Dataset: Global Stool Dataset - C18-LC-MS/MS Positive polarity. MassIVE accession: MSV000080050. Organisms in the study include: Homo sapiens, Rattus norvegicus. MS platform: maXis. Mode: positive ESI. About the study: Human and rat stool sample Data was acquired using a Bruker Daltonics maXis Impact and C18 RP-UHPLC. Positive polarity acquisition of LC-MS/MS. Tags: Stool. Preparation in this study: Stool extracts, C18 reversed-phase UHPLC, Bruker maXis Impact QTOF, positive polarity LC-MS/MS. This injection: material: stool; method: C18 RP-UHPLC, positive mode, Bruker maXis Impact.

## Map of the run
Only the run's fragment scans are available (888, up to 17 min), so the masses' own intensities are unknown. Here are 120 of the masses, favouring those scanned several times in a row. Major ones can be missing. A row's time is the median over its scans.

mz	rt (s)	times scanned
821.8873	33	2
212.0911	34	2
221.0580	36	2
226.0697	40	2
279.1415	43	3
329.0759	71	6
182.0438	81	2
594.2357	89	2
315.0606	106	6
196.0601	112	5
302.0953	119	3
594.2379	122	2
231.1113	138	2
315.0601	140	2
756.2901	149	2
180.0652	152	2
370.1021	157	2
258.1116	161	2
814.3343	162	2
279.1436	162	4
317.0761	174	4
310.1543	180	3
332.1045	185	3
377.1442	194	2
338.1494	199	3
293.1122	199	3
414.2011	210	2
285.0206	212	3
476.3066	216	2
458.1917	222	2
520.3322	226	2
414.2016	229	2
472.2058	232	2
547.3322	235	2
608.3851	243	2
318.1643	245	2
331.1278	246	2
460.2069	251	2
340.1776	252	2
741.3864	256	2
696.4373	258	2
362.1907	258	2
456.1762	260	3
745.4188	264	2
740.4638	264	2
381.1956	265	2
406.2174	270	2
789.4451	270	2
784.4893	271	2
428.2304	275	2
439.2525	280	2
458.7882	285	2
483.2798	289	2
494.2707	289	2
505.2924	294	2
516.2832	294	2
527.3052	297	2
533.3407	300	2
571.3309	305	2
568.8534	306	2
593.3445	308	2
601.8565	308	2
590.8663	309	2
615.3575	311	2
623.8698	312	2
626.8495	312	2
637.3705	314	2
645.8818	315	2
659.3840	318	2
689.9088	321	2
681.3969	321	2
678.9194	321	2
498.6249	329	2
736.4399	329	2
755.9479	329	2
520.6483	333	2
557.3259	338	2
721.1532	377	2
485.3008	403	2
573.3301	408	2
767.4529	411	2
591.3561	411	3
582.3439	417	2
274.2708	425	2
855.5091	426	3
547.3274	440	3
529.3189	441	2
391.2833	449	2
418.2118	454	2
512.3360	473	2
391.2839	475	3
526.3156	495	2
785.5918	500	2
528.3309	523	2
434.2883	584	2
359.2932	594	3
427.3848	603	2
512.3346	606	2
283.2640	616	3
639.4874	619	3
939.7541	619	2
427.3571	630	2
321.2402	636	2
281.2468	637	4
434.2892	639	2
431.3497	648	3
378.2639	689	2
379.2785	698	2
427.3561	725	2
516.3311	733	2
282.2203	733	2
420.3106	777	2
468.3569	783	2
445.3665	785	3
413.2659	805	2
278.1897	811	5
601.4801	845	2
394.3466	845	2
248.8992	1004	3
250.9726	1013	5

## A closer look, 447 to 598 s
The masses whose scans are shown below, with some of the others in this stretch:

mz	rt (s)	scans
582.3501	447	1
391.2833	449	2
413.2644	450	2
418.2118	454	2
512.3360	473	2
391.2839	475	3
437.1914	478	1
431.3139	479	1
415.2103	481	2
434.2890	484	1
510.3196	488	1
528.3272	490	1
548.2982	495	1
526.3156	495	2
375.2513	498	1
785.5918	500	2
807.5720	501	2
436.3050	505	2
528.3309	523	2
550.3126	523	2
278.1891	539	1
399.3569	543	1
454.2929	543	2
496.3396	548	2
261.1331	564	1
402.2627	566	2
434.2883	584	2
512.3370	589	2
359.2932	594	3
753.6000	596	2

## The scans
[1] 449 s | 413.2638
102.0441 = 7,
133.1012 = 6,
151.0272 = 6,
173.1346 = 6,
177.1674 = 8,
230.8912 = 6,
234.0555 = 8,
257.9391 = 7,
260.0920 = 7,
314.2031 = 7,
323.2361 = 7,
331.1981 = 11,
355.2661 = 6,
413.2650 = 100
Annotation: Tentative composition C24H38NaO4+. A better scan would help confirm this.

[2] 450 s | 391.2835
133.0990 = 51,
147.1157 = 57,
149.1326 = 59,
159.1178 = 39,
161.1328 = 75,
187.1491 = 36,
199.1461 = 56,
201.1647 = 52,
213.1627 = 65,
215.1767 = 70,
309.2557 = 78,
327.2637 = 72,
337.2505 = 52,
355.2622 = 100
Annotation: Neutral formula C24H38O4 ([M+H]+); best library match 12-Ketolithocholic acid, SMILES CC(CCC(=O)O)C1CCC2C3CCC4CC(O)CCC4(C)C3CC(=O)C12C.
Peaks:
m/z 147.1157 C11H15+
m/z 149.1326 C11H17+
m/z 161.1328 C12H17+
m/z 199.1461 C15H19+
m/z 213.1627 C16H21+
m/z 215.1767 C16H23+
m/z 309.2557 C23H33+
m/z 337.2505 C24H33O+ (loss of 3 H2O)
m/z 355.2622 C24H35O2+ (loss of 2 H2O)

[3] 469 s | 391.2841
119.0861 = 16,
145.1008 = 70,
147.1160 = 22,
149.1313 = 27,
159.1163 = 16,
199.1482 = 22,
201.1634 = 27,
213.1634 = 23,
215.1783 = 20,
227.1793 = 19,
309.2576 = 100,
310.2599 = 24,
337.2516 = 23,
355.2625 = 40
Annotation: 12-Ketolithocholic acid, C24H38O4, [M+H]+, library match (level 2). SMILES CC(CCC(=O)O)C1CCC2C3CCC4CC(O)CCC4(C)C3CC(=O)C12C Isomers are not excluded.
Peaks:
m/z 119.0861 C9H11+
m/z 145.1008 C11H13+
m/z 147.1160 C11H15+
m/z 149.1313 C11H17+
m/z 159.1163 C12H15+
m/z 199.1482 C15H19+
m/z 201.1634 C15H21+
m/z 213.1634 C16H21+
m/z 215.1783 C16H23+
m/z 227.1793 C17H23+
m/z 309.2576 C23H33+
m/z 337.2516 C24H33O+ (loss of 3 H2O)
m/z 355.2625 C24H35O2+ (loss of 2 H2O)

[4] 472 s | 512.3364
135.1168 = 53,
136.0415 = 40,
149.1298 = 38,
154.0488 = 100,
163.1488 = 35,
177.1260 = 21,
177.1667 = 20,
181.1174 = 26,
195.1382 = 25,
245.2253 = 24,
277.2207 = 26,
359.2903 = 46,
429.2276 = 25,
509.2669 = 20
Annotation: By mass alone: 135.1168 C10H15+.

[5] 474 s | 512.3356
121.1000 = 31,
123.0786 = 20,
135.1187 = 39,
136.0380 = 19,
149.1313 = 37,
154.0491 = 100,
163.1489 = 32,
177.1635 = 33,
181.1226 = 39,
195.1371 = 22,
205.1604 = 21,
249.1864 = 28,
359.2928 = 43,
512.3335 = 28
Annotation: Composition C31H46NO5+; not identified further. (p = 0.96).
Peaks:
m/z 121.1000 C9H13+
m/z 123.0786 C8H11O+
m/z 136.0380 C7H6NO2+
m/z 149.1313 C11H17+
m/z 154.0491 C7H8NO3+
m/z 177.1635 C13H21+
m/z 181.1226 C11H17O2+
m/z 195.1371 C12H19O2+
m/z 359.2928 C24H39O2+
m/z 512.3335 precursor
Structure candidates for C31H45NO5 [M+H]+, most likely first:
CC(CCC(=O)O)C1CCC2C3CCC4CC(Nc5cc(C(=O)O)ccc5O)CCC4(C)C3CCC12C (0.10)
not listed (0.90)

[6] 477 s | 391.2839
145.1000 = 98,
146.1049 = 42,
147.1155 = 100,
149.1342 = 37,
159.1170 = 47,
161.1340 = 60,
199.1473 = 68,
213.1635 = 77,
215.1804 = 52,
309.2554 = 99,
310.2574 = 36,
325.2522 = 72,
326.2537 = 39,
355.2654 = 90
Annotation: Composition C24H39O4+; not identified further. (p = 1.00).
Peaks:
m/z 145.1000 C11H13+
m/z 147.1155 C11H15+
m/z 159.1170 C12H15+
m/z 199.1473 C15H19+
m/z 213.1635 C16H21+
m/z 309.2554 C23H33+
m/z 325.2522 C23H33O+

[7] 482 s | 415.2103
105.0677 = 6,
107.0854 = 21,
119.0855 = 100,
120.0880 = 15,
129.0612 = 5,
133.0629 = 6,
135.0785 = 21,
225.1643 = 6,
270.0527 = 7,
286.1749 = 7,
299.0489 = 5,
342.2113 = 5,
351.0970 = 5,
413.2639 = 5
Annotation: Composition C24H31O6+; not identified further. A better scan would help confirm this. (p = 0.96).
Peaks:
m/z 107.0854 C8H11+
m/z 119.0855 C9H11+
m/z 133.0629 C9H9O+
m/z 135.0785 C9H11O+
m/z 225.1643 C17H21+
Structure candidates for C24H32O7 [M+H-H2O]+, most likely first:
COCC(Cc1ccc(OC)c(OC)c1)C(COC)Cc1cc(OC)c2c(c1)OCO2 (0.14)
not listed (0.86)

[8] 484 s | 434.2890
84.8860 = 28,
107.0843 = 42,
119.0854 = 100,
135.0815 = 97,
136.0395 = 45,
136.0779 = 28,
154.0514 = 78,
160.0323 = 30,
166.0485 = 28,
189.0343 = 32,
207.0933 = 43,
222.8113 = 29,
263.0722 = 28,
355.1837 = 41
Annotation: Tentative composition C25H40NO5+. Some main peaks are unassigned, so the spectrum may be mixed.

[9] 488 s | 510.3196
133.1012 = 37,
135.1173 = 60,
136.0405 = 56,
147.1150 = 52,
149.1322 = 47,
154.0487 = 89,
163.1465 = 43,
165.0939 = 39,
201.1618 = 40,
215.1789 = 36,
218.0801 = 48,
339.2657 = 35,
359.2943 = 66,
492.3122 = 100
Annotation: Tentative composition C31H44NO5+. (p = 0.53).
Peaks:
m/z 133.1012 C10H13+
m/z 135.1173 C10H15+
m/z 147.1150 C11H15+
m/z 149.1322 C11H17+
m/z 154.0487 C7H8NO3+
m/z 163.1465 C12H19+
m/z 201.1618 C15H21+
m/z 215.1789 C16H23+
m/z 218.0801 C12H12NO3+
m/z 339.2657 C24H35O+
m/z 359.2943 C24H39O2+
m/z 492.3122 C31H42NO4+ (loss of H2O)

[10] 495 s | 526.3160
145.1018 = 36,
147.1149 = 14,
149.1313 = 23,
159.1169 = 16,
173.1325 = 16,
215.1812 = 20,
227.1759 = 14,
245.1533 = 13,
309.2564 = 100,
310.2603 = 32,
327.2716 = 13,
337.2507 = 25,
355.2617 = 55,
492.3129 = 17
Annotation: By mass alone: 173.1325 C13H17+, 159.1169 C12H15+. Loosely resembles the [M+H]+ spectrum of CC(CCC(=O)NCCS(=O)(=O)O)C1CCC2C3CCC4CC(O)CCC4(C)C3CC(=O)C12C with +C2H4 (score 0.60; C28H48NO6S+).

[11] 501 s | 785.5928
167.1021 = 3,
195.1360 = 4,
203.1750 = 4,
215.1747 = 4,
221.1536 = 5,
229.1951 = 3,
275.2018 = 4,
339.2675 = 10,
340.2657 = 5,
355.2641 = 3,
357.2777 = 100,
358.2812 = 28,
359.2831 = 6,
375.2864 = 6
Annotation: Composition C48H81O8+; not identified further. (p = 1.00). Class: Steroids and steroid derivatives.
Peaks:
m/z 221.1536 C14H21O2+
m/z 339.2675 C24H35O+
m/z 357.2777 C24H37O2+
m/z 375.2864 C24H39O3+

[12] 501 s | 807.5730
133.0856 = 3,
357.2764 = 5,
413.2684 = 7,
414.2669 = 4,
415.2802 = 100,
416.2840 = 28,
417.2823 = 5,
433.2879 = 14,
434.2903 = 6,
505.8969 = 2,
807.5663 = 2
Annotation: Composition C48H80NaO8+; not identified further. (p = 1.00). Class: Steroids and steroid derivatives.
Peaks:
m/z 413.2684 C26H37O4+
m/z 807.5663 precursor

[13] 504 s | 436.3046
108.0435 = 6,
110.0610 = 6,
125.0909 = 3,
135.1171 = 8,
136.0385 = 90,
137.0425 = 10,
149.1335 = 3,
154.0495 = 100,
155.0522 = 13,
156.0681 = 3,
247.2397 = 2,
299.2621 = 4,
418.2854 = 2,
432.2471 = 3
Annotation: Ion C25H42NO5+, likely [M+H]+ of C25H41NO5; structure open. (p = 0.95). Class: Benzene and substituted derivatives.
Peaks:
m/z 108.0435 C6H6NO+
m/z 135.1171 C10H15+
m/z 136.0385 C7H6NO2+
m/z 154.0495 C7H8NO3+

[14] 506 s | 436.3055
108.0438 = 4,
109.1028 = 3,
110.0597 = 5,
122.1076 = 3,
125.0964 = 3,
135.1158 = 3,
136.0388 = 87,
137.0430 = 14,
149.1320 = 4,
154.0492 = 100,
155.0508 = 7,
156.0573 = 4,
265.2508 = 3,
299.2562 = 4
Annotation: Ion C25H42NO5+, likely [M+H]+ of C25H41NO5; structure open. (p = 0.94). Class: Benzene and substituted derivatives.
Peaks:
m/z 108.0438 C6H6NO+
m/z 110.0597 C6H8NO+
m/z 136.0388 C7H6NO2+
m/z 149.1320 C11H17+
m/z 154.0492 C7H8NO3+

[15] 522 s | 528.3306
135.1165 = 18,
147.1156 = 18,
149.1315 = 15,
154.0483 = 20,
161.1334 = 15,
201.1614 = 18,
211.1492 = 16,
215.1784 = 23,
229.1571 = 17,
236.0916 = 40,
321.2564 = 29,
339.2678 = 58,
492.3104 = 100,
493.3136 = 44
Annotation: Ion C31H46NO6+, likely [M+H]+ of C31H45NO6; structure open. (p = 0.97).
Peaks:
m/z 135.1165 C10H15+
m/z 147.1156 C11H15+
m/z 149.1315 C11H17+
m/z 154.0483 C7H8NO3+
m/z 201.1614 C15H21+
m/z 215.1784 C16H23+
m/z 229.1571 C16H21O+
m/z 236.0916 C12H14NO4+
m/z 321.2564 C24H33+
m/z 339.2678 C24H35O+
m/z 492.3104 C31H42NO4+ (loss of 2 H2O)
Structure candidates for C31H45NO6 [M+H]+, most likely first:
CC(CCC(=O)Nc1ccc(O)c(C(=O)O)c1)C1CCC2C3CCC4CC(O)CCC4(C)C3CC(O)C12C (in silico) (0.18)
CC(CCC(=O)Nc1ccc(O)c(C(=O)O)c1)C1CCC2C3C(O)CC4CC(O)CCC4(C)C3CCC12C (0.06)
not listed (0.76)

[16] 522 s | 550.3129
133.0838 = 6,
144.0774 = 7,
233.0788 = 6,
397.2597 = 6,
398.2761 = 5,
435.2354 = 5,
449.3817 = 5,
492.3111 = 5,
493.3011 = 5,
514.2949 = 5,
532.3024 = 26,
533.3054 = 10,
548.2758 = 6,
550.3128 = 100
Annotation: Comes out with scan 15, and together they fit one molecule, C31H45NO6, as [M+H]+ there and [M+Na]+ here. The ion is then C31H45NNaO6+.
Peaks:
m/z 144.0774 C8H11NNa+
m/z 492.3111 C31H42NO4+
m/z 532.3024 C31H43NNaO5+ (loss of H2O)
m/z 550.3128 precursor
Structure candidates for C31H45NO6 [M+Na]+, most likely first:
CC(CCC(=O)Nc1ccc(O)c(C(=O)O)c1)C1CCC2C3CCC4CC(O)CCC4(C)C3CC(O)C12C (in silico) (0.13)
CC(CCC(=O)Nc1ccc(O)c(C(=O)O)c1)C1CCC2C3C(O)CC4CC(O)CCC4(C)C3CCC12C (0.04)
not listed (0.83)

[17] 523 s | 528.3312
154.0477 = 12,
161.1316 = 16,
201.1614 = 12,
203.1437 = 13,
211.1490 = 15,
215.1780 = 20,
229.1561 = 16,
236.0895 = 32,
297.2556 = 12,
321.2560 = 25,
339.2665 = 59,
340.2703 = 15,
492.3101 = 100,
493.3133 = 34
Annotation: Ion C31H46NO6+, likely [M+H]+ of C31H45NO6; structure open. (p = 0.97).
Peaks:
m/z 161.1316 C12H17+
m/z 201.1614 C15H21+
m/z 203.1437 C14H19O+
m/z 215.1780 C16H23+
m/z 229.1561 C16H21O+
m/z 236.0895 C12H14NO4+
m/z 297.2556 C22H33+
m/z 321.2560 C24H33+
m/z 339.2665 C24H35O+
m/z 492.3101 C31H42NO4+ (loss of 2 H2O)
Structure candidates for C31H45NO6 [M+H]+, most likely first:
CC(CCC(=O)Nc1ccc(O)c(C(=O)O)c1)C1CCC2C3CCC4CC(O)CCC4(C)C3CC(O)C12C (in silico) (0.18)
CC(CCC(=O)Nc1ccc(O)c(C(=O)O)c1)C1CCC2C3C(O)CC4CC(O)CCC4(C)C3CCC12C (0.06)
not listed (0.76)

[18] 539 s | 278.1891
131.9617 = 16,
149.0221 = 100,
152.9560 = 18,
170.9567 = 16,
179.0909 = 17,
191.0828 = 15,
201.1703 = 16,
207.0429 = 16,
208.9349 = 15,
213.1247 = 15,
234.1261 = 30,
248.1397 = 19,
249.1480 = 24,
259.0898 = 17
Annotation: Not annotated.

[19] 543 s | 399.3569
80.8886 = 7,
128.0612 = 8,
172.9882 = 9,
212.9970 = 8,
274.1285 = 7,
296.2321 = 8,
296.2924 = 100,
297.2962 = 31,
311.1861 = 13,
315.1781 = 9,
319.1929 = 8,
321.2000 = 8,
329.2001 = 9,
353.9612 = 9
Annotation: Tentative composition C23H47N2O3+. (p = 0.68).
Peaks:
m/z 296.2924 C19H38NO+
Structure candidates for C23H46N2O3 [M+H]+, most likely first:
pendecamaine, CCCCCCCCCCCCCCCC(=O)NCCC[N+](C)(C)CC(=O)[O-] (0.46)
not listed (0.54)

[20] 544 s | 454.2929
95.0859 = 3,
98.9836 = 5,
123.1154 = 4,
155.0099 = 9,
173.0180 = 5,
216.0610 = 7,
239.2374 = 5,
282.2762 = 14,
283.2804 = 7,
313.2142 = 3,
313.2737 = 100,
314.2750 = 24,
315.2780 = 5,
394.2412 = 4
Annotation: Lipid: LPE 16:0 (C21H44NO7P, [M+H]+).
Peaks:
m/z 98.9836 H4O4P+
m/z 123.1154 C9H15+
m/z 155.0099 C3H8O5P+
m/z 216.0610 C5H15NO6P+
m/z 239.2374 C16H31O+
m/z 282.2762 C18H36NO+
m/z 313.2737 C19H37O3+

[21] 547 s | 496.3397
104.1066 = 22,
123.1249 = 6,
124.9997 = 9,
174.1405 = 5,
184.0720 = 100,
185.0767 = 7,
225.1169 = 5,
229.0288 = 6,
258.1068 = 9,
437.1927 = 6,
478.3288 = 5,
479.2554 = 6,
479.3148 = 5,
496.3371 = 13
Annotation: LPC 16:0, C24H50NO7P, [M+H]+; lysophosphatidylcholine by its class-specific fragments. The spectrum gives chain length, not branching or attachment site.
Peaks:
m/z 104.1066 C5H14NO+
m/z 124.9997 C2H6O4P+
m/z 184.0720 C5H15NO4P+
m/z 258.1068 C8H21NO6P+
m/z 478.3288 C24H49NO6P+ (loss of H2O)
m/z 479.3148 C24H48O7P+ (loss of NH3)
m/z 496.3371 precursor

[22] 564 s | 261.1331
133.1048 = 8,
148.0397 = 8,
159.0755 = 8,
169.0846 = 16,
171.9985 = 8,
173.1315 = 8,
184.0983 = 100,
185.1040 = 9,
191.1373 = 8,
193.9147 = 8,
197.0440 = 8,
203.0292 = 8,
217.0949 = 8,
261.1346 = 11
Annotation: Formula candidates: C13H17N4O2+, score 0.09.

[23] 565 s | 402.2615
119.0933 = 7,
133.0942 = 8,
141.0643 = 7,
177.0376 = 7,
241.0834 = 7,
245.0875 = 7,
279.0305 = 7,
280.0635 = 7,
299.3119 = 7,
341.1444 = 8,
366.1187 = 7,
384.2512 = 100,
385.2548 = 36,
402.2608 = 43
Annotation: Losses from the precursor: H2O to 384.2512.

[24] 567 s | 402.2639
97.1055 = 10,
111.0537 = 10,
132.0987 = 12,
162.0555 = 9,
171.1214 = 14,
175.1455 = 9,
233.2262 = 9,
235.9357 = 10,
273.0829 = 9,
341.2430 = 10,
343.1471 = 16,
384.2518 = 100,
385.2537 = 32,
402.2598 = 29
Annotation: Tentative composition C24H36NO4+. (p = 0.55).
Peaks:
m/z 162.0555 C9H8NO2+
m/z 233.2262 C17H29+
m/z 341.2430 C23H33O2+ (loss of CH3NO2)
m/z 384.2518 C24H34NO3+ (loss of H2O)
m/z 402.2598 precursor
Structure candidates for C24H35NO4 [M+H]+, most likely first:
Aspochalasin D, CC1=CC2C=C(C)C(C)C3C(CC(C)C)N=C(O)C23C(=O)C=CC(O)C(O)CC1 (0.23)
not listed (0.77)

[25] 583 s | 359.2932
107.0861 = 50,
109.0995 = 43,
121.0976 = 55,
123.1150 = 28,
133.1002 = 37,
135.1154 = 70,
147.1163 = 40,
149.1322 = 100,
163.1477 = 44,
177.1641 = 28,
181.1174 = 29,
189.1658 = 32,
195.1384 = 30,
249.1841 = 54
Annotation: Composition C24H39O2+; not identified further. (p = 0.96).
Peaks:
m/z 107.0861 C8H11+
m/z 109.0995 C8H13+
m/z 123.1150 C9H15+
m/z 133.1002 C10H13+
m/z 135.1154 C10H15+
m/z 147.1163 C11H15+
m/z 149.1322 C11H17+
m/z 163.1477 C12H19+
m/z 177.1641 C13H21+
m/z 195.1384 C12H19O2+
m/z 249.1841 C16H25O2+

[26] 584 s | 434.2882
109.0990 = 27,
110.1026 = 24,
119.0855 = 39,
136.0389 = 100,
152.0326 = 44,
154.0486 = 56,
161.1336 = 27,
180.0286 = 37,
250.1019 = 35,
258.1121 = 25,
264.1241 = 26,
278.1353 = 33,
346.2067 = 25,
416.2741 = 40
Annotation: Tentative composition C25H40NO5+. (p = 0.57).
Peaks:
m/z 119.0855 C9H11+
m/z 136.0389 C7H6NO2+
m/z 152.0326 C7H6NO3+
m/z 154.0486 C7H8NO3+
m/z 180.0286 C8H6NO4+
m/z 278.1353 C15H20NO4+
m/z 416.2741 C25H38NO4+ (loss of H2O)
Structure candidates for C25H39NO5 [M+H]+, most likely first:
3-Nitrobenzyl 3-oxooctadecanoate, CCCCCCCCCCCCCCCC(=O)CC(=O)OCc1cccc([N+](=O)[O-])c1 (0.07)
Flavichalasine F, COC1CC(=O)C23C(=O)NC(CC(C)C)C2C(C)C(C)=CC3C=C(C)CCC(O)C1O (0.03)
not listed (0.90)

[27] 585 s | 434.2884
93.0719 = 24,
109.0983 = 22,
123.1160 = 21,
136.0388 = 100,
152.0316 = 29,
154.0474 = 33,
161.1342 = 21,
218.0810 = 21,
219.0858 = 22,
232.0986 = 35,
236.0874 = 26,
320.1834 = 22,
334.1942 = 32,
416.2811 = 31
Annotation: Tentative composition C25H40NO5+.

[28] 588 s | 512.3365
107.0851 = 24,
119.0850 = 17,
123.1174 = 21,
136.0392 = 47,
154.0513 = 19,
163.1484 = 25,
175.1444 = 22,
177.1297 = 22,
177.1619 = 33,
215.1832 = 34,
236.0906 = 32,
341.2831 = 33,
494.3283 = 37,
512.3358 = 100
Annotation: Tentative composition C31H46NO5+. A better scan would help confirm this. (p = 0.89).
Peaks:
m/z 107.0851 C8H11+
m/z 119.0850 C9H11+
m/z 123.1174 C9H15+
m/z 136.0392 C7H6NO2+
m/z 163.1484 C12H19+
m/z 177.1619 C13H21+
m/z 236.0906 C12H14NO4+
m/z 341.2831 C24H37O+
m/z 494.3283 C31H44NO4+ (loss of H2O)
m/z 512.3358 precursor

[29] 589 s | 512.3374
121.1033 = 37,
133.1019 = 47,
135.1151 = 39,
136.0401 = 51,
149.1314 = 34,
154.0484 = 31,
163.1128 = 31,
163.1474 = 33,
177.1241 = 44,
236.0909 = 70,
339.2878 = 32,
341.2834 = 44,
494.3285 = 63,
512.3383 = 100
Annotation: Tentative composition C31H46NO5+.

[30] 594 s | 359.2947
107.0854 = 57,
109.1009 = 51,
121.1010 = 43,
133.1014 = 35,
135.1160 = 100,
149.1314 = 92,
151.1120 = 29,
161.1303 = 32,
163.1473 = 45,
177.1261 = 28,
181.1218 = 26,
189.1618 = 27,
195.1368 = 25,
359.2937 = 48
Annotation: Composition C24H39O2+; not identified further. (p = 1.00). Class: Steroids and steroid derivatives.
Peaks:
m/z 107.0854 C8H11+
m/z 109.1009 C8H13+
m/z 121.1010 C9H13+
m/z 133.1014 C10H13+
m/z 135.1160 C10H15+
m/z 149.1314 C11H17+
m/z 151.1120 C10H15O+
m/z 163.1473 C12H19+
m/z 177.1261 C12H17O+
m/z 181.1218 C11H17O2+
m/z 189.1618 C14H21+
m/z 195.1368 C12H19O2+
m/z 359.2937 precursor

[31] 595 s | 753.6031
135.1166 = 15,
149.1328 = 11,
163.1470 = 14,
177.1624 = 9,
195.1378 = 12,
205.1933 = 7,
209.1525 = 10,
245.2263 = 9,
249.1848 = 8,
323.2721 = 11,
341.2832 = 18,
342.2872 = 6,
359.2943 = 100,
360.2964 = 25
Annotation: Composition C48H81O6+; not identified further. (p = 1.00).
Peaks:
m/z 135.1166 C10H15+
m/z 149.1328 C11H17+
m/z 163.1470 C12H19+
m/z 177.1624 C13H21+
m/z 195.1378 C12H19O2+
m/z 205.1933 C15H25+
m/z 209.1525 C13H21O2+
m/z 245.2263 C18H29+
m/z 249.1848 C16H25O2+
m/z 323.2721 C24H35+
m/z 341.2832 C24H37O+
m/z 359.2943 C24H39O2+

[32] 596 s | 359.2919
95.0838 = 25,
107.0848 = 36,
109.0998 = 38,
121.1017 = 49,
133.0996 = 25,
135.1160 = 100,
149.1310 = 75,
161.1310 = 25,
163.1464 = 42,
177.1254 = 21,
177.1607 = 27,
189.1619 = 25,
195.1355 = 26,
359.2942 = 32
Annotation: Composition C24H39O2+; not identified further. (p = 1.00). Class: Steroids and steroid derivatives.
Peaks:
m/z 95.0838 C7H11+
m/z 107.0848 C8H11+
m/z 109.0998 C8H13+
m/z 121.1017 C9H13+
m/z 133.0996 C10H13+
m/z 135.1160 C10H15+
m/z 149.1310 C11H17+
m/z 161.1310 C12H17+
m/z 163.1464 C12H19+
m/z 177.1254 C12H17O+
m/z 189.1619 C14H21+
m/z 195.1355 C12H19O2+
m/z 359.2942 precursor

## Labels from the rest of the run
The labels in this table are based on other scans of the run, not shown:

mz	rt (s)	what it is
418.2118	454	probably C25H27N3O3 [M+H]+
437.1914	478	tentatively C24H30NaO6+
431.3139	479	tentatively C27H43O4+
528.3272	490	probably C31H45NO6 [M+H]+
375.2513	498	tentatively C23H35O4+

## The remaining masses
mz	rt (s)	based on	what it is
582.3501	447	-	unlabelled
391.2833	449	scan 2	putatively 12-Ketolithocholic acid, C24H38O4 [M+H]+
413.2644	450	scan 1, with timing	probably [M+Na]+ of the molecule that gives 391.2833 (putatively 12-Ketolithocholic acid)
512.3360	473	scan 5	C31H46NO5+
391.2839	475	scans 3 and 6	putatively 12-Ketolithocholic acid, C24H38O4 [M+H]+
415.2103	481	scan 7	probably C24H31O6+
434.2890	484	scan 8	tentatively C25H40NO5+ (the spectrum may be mixed)
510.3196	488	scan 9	tentatively C31H44NO5+
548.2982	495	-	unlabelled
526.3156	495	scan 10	unlabelled
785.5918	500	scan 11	C48H81O8+
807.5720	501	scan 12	C48H80NaO8+
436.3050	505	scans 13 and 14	probably C25H41NO5 [M+H]+
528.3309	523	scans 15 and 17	probably C31H45NO6 [M+H]+
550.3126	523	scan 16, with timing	probably [M+Na]+ of the molecule that gives 528.3309 (C31H45NO6)
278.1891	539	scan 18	unlabelled
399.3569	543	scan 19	tentatively C23H47N2O3+
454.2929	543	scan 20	LPE 16:0, C21H44NO7P [M+H]+
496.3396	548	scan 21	LPC 16:0, C24H50NO7P [M+H]+
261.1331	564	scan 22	unlabelled
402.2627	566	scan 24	tentatively C24H36NO4+
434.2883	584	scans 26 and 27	tentatively C25H40NO5+
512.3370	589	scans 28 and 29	tentatively C31H46NO5+
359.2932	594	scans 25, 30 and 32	C24H39O2+
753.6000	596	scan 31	C48H81O6+

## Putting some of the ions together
- At 449 s, 2 masses probably come from one molecule, putatively 12-Ketolithocholic acid (C24H38O4): 391.2833 [M+H]+ and 413.2644 [M+Na]+.
- At 523 s, 2 masses probably come from one molecule, C31H45NO6: 528.3309 [M+H]+ and 550.3126 [M+Na]+.